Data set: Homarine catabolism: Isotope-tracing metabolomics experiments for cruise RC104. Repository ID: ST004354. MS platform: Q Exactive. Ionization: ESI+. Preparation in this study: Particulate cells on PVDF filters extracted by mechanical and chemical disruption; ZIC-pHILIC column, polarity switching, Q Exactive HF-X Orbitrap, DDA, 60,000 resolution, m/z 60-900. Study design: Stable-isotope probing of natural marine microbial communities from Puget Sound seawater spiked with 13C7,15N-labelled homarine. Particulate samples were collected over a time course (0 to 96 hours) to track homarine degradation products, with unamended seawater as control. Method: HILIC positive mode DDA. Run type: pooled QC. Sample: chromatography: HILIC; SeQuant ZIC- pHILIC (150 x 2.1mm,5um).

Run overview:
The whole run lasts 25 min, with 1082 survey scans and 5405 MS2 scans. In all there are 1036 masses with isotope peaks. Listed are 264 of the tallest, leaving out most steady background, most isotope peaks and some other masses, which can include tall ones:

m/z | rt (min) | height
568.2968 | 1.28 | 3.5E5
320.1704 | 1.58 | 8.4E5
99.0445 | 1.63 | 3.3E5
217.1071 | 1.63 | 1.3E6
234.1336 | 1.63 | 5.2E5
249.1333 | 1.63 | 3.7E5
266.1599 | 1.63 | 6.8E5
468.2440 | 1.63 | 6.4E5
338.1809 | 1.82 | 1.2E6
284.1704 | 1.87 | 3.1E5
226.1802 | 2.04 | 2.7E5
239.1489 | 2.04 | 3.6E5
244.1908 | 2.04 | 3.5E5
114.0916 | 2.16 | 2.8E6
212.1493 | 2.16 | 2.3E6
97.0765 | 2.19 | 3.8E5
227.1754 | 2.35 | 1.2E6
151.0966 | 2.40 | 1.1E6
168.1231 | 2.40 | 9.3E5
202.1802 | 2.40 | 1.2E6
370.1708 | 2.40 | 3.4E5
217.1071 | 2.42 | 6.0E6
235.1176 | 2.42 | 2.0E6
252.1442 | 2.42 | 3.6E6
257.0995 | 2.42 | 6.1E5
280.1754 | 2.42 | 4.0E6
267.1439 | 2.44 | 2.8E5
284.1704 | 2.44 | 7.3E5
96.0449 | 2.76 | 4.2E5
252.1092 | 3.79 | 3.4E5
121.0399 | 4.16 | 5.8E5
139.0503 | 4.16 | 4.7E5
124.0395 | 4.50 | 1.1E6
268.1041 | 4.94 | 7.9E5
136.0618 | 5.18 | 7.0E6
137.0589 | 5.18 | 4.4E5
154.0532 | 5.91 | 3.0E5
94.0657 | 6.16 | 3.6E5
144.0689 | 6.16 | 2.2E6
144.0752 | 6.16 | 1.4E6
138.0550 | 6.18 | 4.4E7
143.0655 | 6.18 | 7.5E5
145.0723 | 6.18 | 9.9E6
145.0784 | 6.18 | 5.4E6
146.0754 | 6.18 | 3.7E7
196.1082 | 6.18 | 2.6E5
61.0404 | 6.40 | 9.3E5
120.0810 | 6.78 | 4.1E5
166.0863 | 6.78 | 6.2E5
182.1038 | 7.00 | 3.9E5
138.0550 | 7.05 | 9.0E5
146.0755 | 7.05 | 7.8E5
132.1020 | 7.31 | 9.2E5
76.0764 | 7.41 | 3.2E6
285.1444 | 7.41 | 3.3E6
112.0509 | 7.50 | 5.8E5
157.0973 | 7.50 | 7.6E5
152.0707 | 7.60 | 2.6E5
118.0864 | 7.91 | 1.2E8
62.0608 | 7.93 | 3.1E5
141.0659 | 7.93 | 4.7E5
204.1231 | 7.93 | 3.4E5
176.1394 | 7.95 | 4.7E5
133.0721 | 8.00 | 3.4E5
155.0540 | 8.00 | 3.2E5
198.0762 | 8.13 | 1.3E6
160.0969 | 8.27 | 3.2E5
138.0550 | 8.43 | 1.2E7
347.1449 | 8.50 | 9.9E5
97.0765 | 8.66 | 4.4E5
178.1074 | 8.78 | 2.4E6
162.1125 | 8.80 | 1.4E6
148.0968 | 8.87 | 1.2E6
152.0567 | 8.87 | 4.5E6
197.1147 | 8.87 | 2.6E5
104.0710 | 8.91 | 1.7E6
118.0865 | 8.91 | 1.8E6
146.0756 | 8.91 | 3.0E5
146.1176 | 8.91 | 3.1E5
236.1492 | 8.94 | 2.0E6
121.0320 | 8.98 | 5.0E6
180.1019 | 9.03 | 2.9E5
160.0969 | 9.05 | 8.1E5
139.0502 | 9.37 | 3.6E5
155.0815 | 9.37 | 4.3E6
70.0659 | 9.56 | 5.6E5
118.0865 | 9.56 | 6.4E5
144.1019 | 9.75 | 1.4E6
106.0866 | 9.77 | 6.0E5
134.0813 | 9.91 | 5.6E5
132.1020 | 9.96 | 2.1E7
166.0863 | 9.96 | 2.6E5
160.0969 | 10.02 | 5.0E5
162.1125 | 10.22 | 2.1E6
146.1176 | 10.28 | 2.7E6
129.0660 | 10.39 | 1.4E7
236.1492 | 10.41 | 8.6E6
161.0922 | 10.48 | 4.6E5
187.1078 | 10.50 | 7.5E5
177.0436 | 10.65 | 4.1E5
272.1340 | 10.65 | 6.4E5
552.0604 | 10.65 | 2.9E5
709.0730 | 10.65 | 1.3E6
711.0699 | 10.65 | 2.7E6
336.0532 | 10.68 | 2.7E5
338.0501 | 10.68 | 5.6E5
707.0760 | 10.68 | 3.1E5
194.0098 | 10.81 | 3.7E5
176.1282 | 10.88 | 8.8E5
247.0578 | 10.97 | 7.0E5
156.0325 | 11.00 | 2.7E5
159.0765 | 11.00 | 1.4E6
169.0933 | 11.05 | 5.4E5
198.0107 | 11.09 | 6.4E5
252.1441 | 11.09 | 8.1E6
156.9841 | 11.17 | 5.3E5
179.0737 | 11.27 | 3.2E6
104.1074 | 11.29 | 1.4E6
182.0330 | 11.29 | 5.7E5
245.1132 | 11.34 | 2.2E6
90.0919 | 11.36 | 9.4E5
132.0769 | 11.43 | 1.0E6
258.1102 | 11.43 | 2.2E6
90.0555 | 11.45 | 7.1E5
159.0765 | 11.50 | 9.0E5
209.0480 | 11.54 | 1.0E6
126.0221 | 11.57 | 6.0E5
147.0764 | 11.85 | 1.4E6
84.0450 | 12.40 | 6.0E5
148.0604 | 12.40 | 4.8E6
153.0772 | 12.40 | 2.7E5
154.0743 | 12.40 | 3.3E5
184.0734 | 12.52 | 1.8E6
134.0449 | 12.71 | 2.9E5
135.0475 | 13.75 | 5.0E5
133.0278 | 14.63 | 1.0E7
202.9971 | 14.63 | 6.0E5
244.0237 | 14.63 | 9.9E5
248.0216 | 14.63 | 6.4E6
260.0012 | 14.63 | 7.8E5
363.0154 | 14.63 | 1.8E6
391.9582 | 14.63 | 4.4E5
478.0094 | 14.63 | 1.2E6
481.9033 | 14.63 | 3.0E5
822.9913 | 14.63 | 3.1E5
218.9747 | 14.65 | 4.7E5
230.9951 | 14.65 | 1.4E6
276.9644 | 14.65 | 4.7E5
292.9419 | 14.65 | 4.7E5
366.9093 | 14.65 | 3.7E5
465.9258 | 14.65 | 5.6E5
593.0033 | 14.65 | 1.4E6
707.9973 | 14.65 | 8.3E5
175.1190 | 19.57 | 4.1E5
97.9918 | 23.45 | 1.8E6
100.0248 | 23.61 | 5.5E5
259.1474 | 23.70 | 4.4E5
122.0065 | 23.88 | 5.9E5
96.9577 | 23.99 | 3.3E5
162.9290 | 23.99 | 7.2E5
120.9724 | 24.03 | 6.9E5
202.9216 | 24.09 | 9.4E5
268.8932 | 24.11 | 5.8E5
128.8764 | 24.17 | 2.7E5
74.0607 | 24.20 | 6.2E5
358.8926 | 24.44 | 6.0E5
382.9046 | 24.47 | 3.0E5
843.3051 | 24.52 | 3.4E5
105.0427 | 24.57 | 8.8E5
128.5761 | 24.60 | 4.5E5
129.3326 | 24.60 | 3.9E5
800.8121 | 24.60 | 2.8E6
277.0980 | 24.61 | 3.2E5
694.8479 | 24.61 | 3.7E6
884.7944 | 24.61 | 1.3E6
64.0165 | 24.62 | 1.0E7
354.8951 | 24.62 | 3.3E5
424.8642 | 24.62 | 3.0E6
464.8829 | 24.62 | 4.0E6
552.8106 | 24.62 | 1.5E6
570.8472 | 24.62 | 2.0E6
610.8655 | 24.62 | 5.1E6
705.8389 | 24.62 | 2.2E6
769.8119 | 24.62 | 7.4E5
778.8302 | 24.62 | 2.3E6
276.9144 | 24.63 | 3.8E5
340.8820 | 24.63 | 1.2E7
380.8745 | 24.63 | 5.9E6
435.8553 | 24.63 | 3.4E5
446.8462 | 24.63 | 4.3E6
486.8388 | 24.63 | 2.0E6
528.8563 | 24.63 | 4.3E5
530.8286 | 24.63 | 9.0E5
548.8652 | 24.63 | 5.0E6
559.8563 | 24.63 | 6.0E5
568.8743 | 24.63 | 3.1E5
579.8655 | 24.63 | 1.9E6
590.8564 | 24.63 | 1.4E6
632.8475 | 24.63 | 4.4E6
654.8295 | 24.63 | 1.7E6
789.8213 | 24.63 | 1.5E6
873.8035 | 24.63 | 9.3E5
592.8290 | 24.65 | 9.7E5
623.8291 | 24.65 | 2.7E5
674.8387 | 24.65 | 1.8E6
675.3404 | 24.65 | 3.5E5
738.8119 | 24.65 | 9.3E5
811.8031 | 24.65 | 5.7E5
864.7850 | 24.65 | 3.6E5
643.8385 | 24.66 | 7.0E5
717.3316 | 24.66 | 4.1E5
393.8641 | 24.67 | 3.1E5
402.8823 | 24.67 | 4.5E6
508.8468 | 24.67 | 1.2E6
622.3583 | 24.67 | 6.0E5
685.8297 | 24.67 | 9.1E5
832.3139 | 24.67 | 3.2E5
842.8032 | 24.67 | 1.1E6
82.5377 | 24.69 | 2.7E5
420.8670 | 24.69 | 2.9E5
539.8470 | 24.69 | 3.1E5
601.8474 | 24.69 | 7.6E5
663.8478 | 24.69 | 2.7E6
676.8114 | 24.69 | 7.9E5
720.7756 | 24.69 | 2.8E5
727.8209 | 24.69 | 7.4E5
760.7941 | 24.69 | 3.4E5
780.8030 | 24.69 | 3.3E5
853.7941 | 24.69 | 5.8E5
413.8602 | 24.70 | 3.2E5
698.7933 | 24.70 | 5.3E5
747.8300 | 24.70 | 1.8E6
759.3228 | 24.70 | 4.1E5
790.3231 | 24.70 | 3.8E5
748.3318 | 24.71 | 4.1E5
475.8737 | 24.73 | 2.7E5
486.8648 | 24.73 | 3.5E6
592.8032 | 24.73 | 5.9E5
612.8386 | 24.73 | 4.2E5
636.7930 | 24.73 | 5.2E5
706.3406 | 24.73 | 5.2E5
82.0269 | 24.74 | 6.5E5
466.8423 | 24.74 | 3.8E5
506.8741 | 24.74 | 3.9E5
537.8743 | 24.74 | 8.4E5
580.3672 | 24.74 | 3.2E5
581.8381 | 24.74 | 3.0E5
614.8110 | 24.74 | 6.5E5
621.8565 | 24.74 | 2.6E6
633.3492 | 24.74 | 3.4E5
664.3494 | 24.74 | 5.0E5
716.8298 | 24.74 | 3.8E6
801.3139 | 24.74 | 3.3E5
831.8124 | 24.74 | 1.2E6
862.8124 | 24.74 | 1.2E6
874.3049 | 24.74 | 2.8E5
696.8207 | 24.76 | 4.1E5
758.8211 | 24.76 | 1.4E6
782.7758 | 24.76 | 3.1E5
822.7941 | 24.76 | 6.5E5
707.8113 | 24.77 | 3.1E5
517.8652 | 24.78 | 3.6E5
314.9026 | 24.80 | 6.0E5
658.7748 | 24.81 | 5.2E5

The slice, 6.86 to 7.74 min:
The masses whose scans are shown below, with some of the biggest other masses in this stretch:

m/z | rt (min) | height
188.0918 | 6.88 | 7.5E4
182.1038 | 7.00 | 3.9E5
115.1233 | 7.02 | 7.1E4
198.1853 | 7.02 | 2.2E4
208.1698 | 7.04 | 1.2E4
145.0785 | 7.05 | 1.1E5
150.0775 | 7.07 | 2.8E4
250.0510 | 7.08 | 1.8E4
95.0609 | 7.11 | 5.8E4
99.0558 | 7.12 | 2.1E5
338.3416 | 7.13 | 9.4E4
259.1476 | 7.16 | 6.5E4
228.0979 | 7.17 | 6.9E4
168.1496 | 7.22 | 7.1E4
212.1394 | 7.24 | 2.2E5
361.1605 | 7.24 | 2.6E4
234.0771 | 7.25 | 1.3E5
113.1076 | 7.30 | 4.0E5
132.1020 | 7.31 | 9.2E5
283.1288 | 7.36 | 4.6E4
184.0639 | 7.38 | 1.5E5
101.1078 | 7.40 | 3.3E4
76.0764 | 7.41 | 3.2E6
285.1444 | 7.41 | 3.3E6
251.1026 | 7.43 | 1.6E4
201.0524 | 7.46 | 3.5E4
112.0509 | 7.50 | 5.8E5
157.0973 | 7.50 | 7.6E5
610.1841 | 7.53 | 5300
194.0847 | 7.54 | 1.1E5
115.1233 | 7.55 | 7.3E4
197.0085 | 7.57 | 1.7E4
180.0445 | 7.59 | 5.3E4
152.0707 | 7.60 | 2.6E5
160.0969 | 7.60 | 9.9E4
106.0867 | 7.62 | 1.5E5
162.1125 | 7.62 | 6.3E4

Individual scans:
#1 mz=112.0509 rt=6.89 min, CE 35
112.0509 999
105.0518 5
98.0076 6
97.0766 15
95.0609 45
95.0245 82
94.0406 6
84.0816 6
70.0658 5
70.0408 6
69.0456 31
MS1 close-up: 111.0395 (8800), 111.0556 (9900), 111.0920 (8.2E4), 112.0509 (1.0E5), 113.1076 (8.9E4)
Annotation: Likely Cytosine, N=c1ccnc(O)[nH]1 (C4H5N3O, [M+H]+).
Peak formulas, by exact mass:
69.0456: C3H5N2+ (loss of HNCO)
94.0406: C4H4N3+ (loss of H2O)
95.0245: C4H3N2O+ (loss of NH3)
112.0509: C4H6N3O+ precursor
Structure candidates for C4H5N3O [M+H]+, most likely first:
Cytosine, N=c1ccnc(O)[nH]1 75%
something else 25%

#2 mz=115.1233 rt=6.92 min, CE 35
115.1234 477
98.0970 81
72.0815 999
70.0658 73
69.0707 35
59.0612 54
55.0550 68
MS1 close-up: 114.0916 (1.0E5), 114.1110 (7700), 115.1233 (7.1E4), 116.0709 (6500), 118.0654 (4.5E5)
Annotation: C6H15N2+; most likely C6H14N2 as [M+H]+. No structure assigned.
Peak formulas, by exact mass:
55.0550: C4H7+ (loss of C2H8N2)
59.0612: C2H7N2+ (loss of C4H8)
70.0658: C4H8N+ (loss of C2H7N)
72.0815: C4H10N+ (loss of C2H5N)
98.0970: C6H12N+ (loss of NH3)
115.1234: C6H15N2+ precursor
Structure candidates for C6H14N2 [M+H]+, most likely first:
2,4,5-trimethylimidazolidine, CC1NC(C)C(C)N1 5%
2-methyl-1,3-diazepane, CC1NCCCCN1 4%
N'-ethenylbutane-1,4-diamine, C=CNCCCCN 4%
2-(aziridin-1-yl)-2-methylpropan-1-amine, CC(C)(CN)N1CC1 3%
something else 84%

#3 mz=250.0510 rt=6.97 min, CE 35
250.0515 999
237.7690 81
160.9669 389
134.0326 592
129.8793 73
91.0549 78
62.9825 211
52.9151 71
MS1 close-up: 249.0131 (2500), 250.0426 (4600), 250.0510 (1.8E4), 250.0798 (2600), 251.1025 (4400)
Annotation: Best ion formula, uncertain: C7H17KNO4S+. Another ion of the same compound would help confirm this.

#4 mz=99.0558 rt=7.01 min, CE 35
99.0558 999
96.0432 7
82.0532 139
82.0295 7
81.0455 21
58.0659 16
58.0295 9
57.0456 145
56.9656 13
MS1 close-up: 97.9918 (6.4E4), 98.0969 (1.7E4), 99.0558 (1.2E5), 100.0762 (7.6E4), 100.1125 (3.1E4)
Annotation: Best ion formula, uncertain: C4H7N2O+.
Peak formulas, by exact mass:
57.0456: C2H5N2+ (loss of C2H2O)
58.0295: C2H4NO+ (loss of C2H3N)
81.0455: C4H5N2+ (loss of H2O)
82.0295: C4H4NO+ (loss of NH3)
99.0558: C4H7N2O+ precursor

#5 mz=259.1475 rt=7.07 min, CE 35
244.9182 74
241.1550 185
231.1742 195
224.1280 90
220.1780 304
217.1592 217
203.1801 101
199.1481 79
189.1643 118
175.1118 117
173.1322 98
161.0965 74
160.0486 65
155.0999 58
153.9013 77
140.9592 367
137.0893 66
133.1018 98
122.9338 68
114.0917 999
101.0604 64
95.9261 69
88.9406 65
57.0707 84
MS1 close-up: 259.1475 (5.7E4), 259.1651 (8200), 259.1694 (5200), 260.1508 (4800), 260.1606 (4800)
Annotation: Small ions: 133.1018 C10H13+, 114.0917 C6H12NO+, 101.0604 C5H9O2+. No formula scored well. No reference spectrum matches.

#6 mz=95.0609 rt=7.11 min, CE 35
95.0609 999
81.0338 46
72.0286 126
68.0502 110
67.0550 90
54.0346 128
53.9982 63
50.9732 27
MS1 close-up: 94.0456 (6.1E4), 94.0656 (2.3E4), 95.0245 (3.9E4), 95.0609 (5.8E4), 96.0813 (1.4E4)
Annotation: Mass differences fit HCN to 68.0502. Small ions: 68.0502 C4H6N+, 67.0550 C5H7+. No formula scored well. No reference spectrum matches. The spectrum may be mixed.

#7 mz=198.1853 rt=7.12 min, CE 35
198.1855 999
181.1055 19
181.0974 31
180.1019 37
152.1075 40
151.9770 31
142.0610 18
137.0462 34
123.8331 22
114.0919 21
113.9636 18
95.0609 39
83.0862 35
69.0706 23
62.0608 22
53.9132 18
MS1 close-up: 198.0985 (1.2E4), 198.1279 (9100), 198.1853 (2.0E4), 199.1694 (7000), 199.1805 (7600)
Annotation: Best ion formula, uncertain: C12H24NO+. The spectrum may be mixed.

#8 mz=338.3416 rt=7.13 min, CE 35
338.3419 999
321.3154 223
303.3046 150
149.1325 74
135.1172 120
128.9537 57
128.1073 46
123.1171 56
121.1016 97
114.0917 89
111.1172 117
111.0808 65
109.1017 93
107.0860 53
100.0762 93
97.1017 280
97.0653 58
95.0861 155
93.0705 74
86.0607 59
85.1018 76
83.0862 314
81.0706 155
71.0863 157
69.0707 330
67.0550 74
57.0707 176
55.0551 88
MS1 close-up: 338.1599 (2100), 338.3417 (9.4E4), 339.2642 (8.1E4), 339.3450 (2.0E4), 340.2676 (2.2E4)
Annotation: C22H44NO+; most likely C22H43NO as [M+H]+. No structure assigned.
Peak formulas, by exact mass:
55.0551: C4H7+
57.0707: C4H9+
67.0550: C5H7+
69.0707: C5H9+
71.0863: C5H11+
81.0706: C6H9+
83.0862: C6H11+
85.1018: C6H13+
86.0607: C4H8NO+
93.0705: C7H9+
95.0861: C7H11+
97.0653: C6H9O+
97.1017: C7H13+
100.0762: C5H10NO+
107.0860: C8H11+
109.1017: C8H13+
111.0808: C7H11O+
111.1172: C8H15+
114.0917: C6H12NO+
121.1016: C9H13+
123.1171: C9H15+
128.1073: C7H14NO+
135.1172: C10H15+
149.1325: C11H17+
321.3154: C22H41O+ (loss of NH3)
338.3419: C22H44NO+ precursor

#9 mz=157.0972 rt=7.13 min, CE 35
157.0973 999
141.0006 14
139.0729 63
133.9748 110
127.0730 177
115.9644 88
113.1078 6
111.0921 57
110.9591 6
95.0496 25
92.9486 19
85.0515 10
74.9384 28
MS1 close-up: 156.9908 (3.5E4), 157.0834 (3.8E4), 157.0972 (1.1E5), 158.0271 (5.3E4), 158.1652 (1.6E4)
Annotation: Best ion formula, uncertain: C7H13N2O2+.

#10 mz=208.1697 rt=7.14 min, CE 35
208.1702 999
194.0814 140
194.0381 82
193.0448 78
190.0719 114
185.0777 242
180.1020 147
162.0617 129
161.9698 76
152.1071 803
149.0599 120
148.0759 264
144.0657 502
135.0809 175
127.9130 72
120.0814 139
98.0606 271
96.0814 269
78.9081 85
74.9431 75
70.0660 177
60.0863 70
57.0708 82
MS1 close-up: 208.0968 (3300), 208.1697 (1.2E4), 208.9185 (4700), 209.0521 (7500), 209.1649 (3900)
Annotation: C13H22NO+; most likely C13H21NO as [M+H]+. No structure assigned. The spectrum may be mixed.
Peak formulas, by exact mass:
57.0708: C4H9+
70.0660: C4H8N+
96.0814: C6H10N+
98.0606: C5H8NO+
120.0814: C8H10N+ (loss of C5H12O)
135.0809: C9H11O+ (loss of C4H11N)
152.1071: C9H14NO+ (loss of C4H8)
208.1702: C13H22NO+ precursor

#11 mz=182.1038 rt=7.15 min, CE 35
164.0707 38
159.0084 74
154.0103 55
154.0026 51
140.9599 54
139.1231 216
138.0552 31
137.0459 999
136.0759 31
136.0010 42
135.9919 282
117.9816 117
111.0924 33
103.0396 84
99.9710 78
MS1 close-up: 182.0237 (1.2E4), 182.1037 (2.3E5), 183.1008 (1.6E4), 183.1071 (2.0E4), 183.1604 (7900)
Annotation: C7H12N5O+; most likely C7H11N5O as [M+H]+. No structure assigned. This scan alone may not settle the call.
Peak formulas, by exact mass:
137.0459: C5H5N4O+ (loss of C2H7N)

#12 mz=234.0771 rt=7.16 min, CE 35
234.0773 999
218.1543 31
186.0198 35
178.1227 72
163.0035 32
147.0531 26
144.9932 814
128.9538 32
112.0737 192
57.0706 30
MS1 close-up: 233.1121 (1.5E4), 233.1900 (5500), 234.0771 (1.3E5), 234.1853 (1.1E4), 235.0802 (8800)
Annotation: [M+Na]+ of C7H17NO4S; best candidate, uncertain: C[N+](C)(CCO)CCCS(=O)(=O)[O-]. Likely class: Organic sulfonic acids and derivatives.
Peak formulas, by exact mass:
112.0737: C4H11NNaO+
144.9932: C3H6NaO3S+ (loss of C4H11NO)
234.0773: C7H17NNaO4S+ precursor
Structure candidates for C7H17NO4S [M+Na]+, most likely first:
C[N+](C)(CCO)CCCS(=O)(=O)[O-] 54%
something else 46%

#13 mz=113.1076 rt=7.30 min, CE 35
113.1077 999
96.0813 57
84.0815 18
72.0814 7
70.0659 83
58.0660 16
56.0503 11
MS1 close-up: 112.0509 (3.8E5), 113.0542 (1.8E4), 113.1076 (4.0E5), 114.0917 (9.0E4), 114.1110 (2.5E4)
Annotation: Composition C6H13N2+; not identified further.
Peak formulas, by exact mass:
56.0503: C3H6N+ (loss of C3H7N)
58.0660: C3H8N+ (loss of C3H5N)
70.0659: C4H8N+ (loss of C2H5N)
72.0814: C4H10N+ (loss of C2H3N)
84.0815: C5H10N+ (loss of CH3N)
96.0813: C6H10N+ (loss of NH3)
113.1077: C6H13N2+ precursor

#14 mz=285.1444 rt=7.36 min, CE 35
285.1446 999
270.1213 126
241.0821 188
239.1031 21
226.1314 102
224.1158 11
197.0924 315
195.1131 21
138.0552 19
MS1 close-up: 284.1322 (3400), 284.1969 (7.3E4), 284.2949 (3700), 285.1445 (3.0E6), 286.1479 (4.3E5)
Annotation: Level 2: Palythene | C13H20N2O5 | [M+H]+ | CC=CNC1=C(OC)C(=NCC(=O)O)CC(O)(CO)C1 Alternative with the same formula: CCC=NC1=C(OC)C(=NCC(=O)O)CC(O)(CO)C1.
Peak formulas, by exact mass:
138.0552: C7H8NO2+
195.1131: C10H15N2O2+ (loss of C3H6O3)
197.0924: C9H13N2O3+ (loss of C4H8O2)
226.1314: C11H18N2O3+•
239.1031: C11H15N2O4+ (loss of C2H6O)
241.0821: C10H13N2O5+ (loss of C3H8)
270.1213: C12H18N2O5+•
285.1446: C13H21N2O5+ precursor

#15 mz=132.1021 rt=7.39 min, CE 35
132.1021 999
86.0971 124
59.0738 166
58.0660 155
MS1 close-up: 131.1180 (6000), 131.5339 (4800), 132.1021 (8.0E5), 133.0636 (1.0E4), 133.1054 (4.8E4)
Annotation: Composition C6H14NO2+; not identified further.
Peak formulas, by exact mass:
58.0660: C3H8N+ (loss of C3H6O2)
86.0971: C5H12N+ (loss of CH2O2)
132.1021: C6H14NO2+ precursor
Structure candidates for C6H13NO2 [M+H]+, most likely first:
Alanine betaine, CC(C(=O)[O-])[N+](C)(C)C 27%
something else 73%

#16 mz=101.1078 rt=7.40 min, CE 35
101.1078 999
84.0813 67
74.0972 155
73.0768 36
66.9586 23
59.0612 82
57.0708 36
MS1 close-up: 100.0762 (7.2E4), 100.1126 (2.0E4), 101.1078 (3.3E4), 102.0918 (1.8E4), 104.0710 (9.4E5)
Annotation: C5H13N2+; most likely C5H12N2 as [M+H]+. No structure assigned.
Peak formulas, by exact mass:
57.0708: C4H9+ (loss of CH4N2)
59.0612: C2H7N2+ (loss of C3H6)
73.0768: C3H9N2+ (loss of C2H4)
74.0972: C4H12N+ (loss of HCN)
84.0813: C5H10N+ (loss of NH3)
101.1078: C5H13N2+ precursor

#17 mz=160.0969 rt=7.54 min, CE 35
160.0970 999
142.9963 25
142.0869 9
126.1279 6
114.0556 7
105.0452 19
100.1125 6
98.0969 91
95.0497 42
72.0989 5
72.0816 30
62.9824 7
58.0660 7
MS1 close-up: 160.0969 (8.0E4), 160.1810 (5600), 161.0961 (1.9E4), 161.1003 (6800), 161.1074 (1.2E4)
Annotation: C7H14NO3+; most likely C7H13NO3 as [M+H]+. No structure assigned.
Peak formulas, by exact mass:
58.0660: C3H8N+
72.0816: C4H10N+ (loss of C3H4O3)
95.0497: C6H7O+
98.0969: C6H12N+ (loss of CH2O3)
114.0556: C5H8NO2+ (loss of C2H6O)
142.0869: C7H12NO2+ (loss of H2O)
160.0970: C7H14NO3+ precursor
Structure candidates for C7H13NO3 [M+H]+, most likely first:
Betonicine, C[N+]1(C)CC(O)CC1C(=O)[O-] 17%
3-hydroxy-1,1-dimethylpyrrolidin-1-ium-2-carboxylate, C[N+]1(C)CCC(O)C1C(=O)[O-] 3%
something else 80%

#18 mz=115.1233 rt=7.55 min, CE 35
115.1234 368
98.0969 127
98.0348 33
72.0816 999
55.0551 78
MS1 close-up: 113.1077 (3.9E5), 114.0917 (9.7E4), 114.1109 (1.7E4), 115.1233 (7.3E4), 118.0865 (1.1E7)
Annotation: C6H15N2+; most likely C6H14N2 as [M+H]+. No structure assigned.
Peak formulas, by exact mass:
55.0551: C4H7+ (loss of C2H8N2)
72.0816: C4H10N+ (loss of C2H5N)
98.0969: C6H12N+ (loss of NH3)
115.1234: C6H15N2+ precursor
Structure candidates for C6H14N2 [M+H]+, most likely first:
2,4,5-trimethylimidazolidine, CC1NC(C)C(C)N1 5%
2-methyl-1,3-diazepane, CC1NCCCCN1 4%
N'-ethenylbutane-1,4-diamine, C=CNCCCCN 4%
2-(aziridin-1-yl)-2-methylpropan-1-amine, CC(C)(CN)N1CC1 3%
something else 84%

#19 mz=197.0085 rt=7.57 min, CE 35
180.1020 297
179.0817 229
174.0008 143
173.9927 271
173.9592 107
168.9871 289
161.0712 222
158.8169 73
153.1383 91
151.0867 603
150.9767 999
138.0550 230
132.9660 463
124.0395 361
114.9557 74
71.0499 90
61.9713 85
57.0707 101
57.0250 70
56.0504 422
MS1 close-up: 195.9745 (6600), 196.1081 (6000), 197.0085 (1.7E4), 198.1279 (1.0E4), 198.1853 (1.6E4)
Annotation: Likely inorganic or metal-containing ion. This scan alone may not settle the call.

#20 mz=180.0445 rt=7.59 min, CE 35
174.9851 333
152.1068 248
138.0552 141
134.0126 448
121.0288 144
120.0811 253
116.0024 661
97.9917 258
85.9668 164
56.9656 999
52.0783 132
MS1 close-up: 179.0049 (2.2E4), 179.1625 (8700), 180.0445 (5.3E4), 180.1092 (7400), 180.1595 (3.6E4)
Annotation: Reads as calcium adduct ion (CaC6H10N3O+).

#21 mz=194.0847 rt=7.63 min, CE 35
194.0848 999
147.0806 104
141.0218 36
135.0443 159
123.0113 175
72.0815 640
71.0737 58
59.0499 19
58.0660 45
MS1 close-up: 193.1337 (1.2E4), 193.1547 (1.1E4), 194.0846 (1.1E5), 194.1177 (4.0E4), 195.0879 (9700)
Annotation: Best ion formula, uncertain: C7H16NO3S+.
Peak formulas, by exact mass:
58.0660: C3H8N+
72.0815: C4H10N+
123.0113: C3H7O3S+ (loss of C4H9N)
194.0848: C7H16NO3S+ precursor

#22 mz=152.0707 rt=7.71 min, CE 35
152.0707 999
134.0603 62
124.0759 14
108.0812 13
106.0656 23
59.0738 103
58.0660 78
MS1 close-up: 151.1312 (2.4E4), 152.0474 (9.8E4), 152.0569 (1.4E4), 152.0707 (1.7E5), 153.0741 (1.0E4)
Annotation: C8H10NO2+; most likely C8H9NO2 as [M+H]+. No structure assigned.

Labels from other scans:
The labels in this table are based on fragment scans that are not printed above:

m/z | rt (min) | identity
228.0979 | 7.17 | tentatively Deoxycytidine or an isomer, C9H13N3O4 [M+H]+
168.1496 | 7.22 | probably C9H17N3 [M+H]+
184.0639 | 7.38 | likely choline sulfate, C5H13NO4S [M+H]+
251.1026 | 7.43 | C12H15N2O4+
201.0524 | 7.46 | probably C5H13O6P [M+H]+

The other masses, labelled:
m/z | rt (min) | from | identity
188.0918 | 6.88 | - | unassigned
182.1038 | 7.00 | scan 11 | probably C7H11N5O [M+H]+
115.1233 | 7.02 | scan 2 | probably C6H14N2 [M+H]+
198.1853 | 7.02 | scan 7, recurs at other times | tentatively C12H24NO+ (the spectrum may be mixed) (perhaps background, or a peak's tail)
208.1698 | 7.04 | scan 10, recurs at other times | probably C13H21NO [M+H]+ (the spectrum may be mixed) (perhaps background, or a peak's tail)
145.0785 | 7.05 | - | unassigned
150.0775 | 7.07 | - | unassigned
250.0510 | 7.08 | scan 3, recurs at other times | tentatively C7H17KNO4S+ (perhaps background, or a peak's tail)
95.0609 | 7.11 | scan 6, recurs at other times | unassigned (perhaps background, or a peak's tail)
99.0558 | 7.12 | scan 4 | tentatively C4H7N2O+
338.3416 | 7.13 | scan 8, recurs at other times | probably C22H43NO [M+H]+ (perhaps background, or a peak's tail)
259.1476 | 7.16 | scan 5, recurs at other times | unassigned (perhaps background, or a peak's tail)
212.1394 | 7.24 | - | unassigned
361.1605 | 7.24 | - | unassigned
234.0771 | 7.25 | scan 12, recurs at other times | tentatively C[N+](C)(CCO)CCCS(=O)(=O)[O-], C7H17NO4S [M+Na]+, usually a lab contaminant (perhaps background, or a peak's tail)
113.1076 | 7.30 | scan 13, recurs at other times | C6H13N2+ (perhaps background, or a peak's tail)
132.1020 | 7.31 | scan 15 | C6H14NO2+
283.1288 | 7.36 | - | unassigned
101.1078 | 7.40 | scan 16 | probably C5H12N2 [M+H]+
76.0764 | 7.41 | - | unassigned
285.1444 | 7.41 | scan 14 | putatively Palythene or an isomer, C13H20N2O5 [M+H]+
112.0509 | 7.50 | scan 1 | likely Cytosine, C4H5N3O [M+H]+
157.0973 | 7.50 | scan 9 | tentatively C7H13N2O2+
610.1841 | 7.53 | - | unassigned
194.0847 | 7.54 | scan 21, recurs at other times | tentatively C7H16NO3S+ (perhaps background, or a peak's tail)
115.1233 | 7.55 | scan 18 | probably C6H14N2 [M+H]+
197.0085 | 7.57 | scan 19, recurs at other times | probably an inorganic or metal-containing ion (perhaps background, or a peak's tail)
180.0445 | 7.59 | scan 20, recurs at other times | probably a calcium adduct ion (perhaps background, or a peak's tail)
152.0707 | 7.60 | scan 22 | probably C8H9NO2 [M+H]+
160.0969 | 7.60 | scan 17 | probably C7H13NO3 [M+H]+
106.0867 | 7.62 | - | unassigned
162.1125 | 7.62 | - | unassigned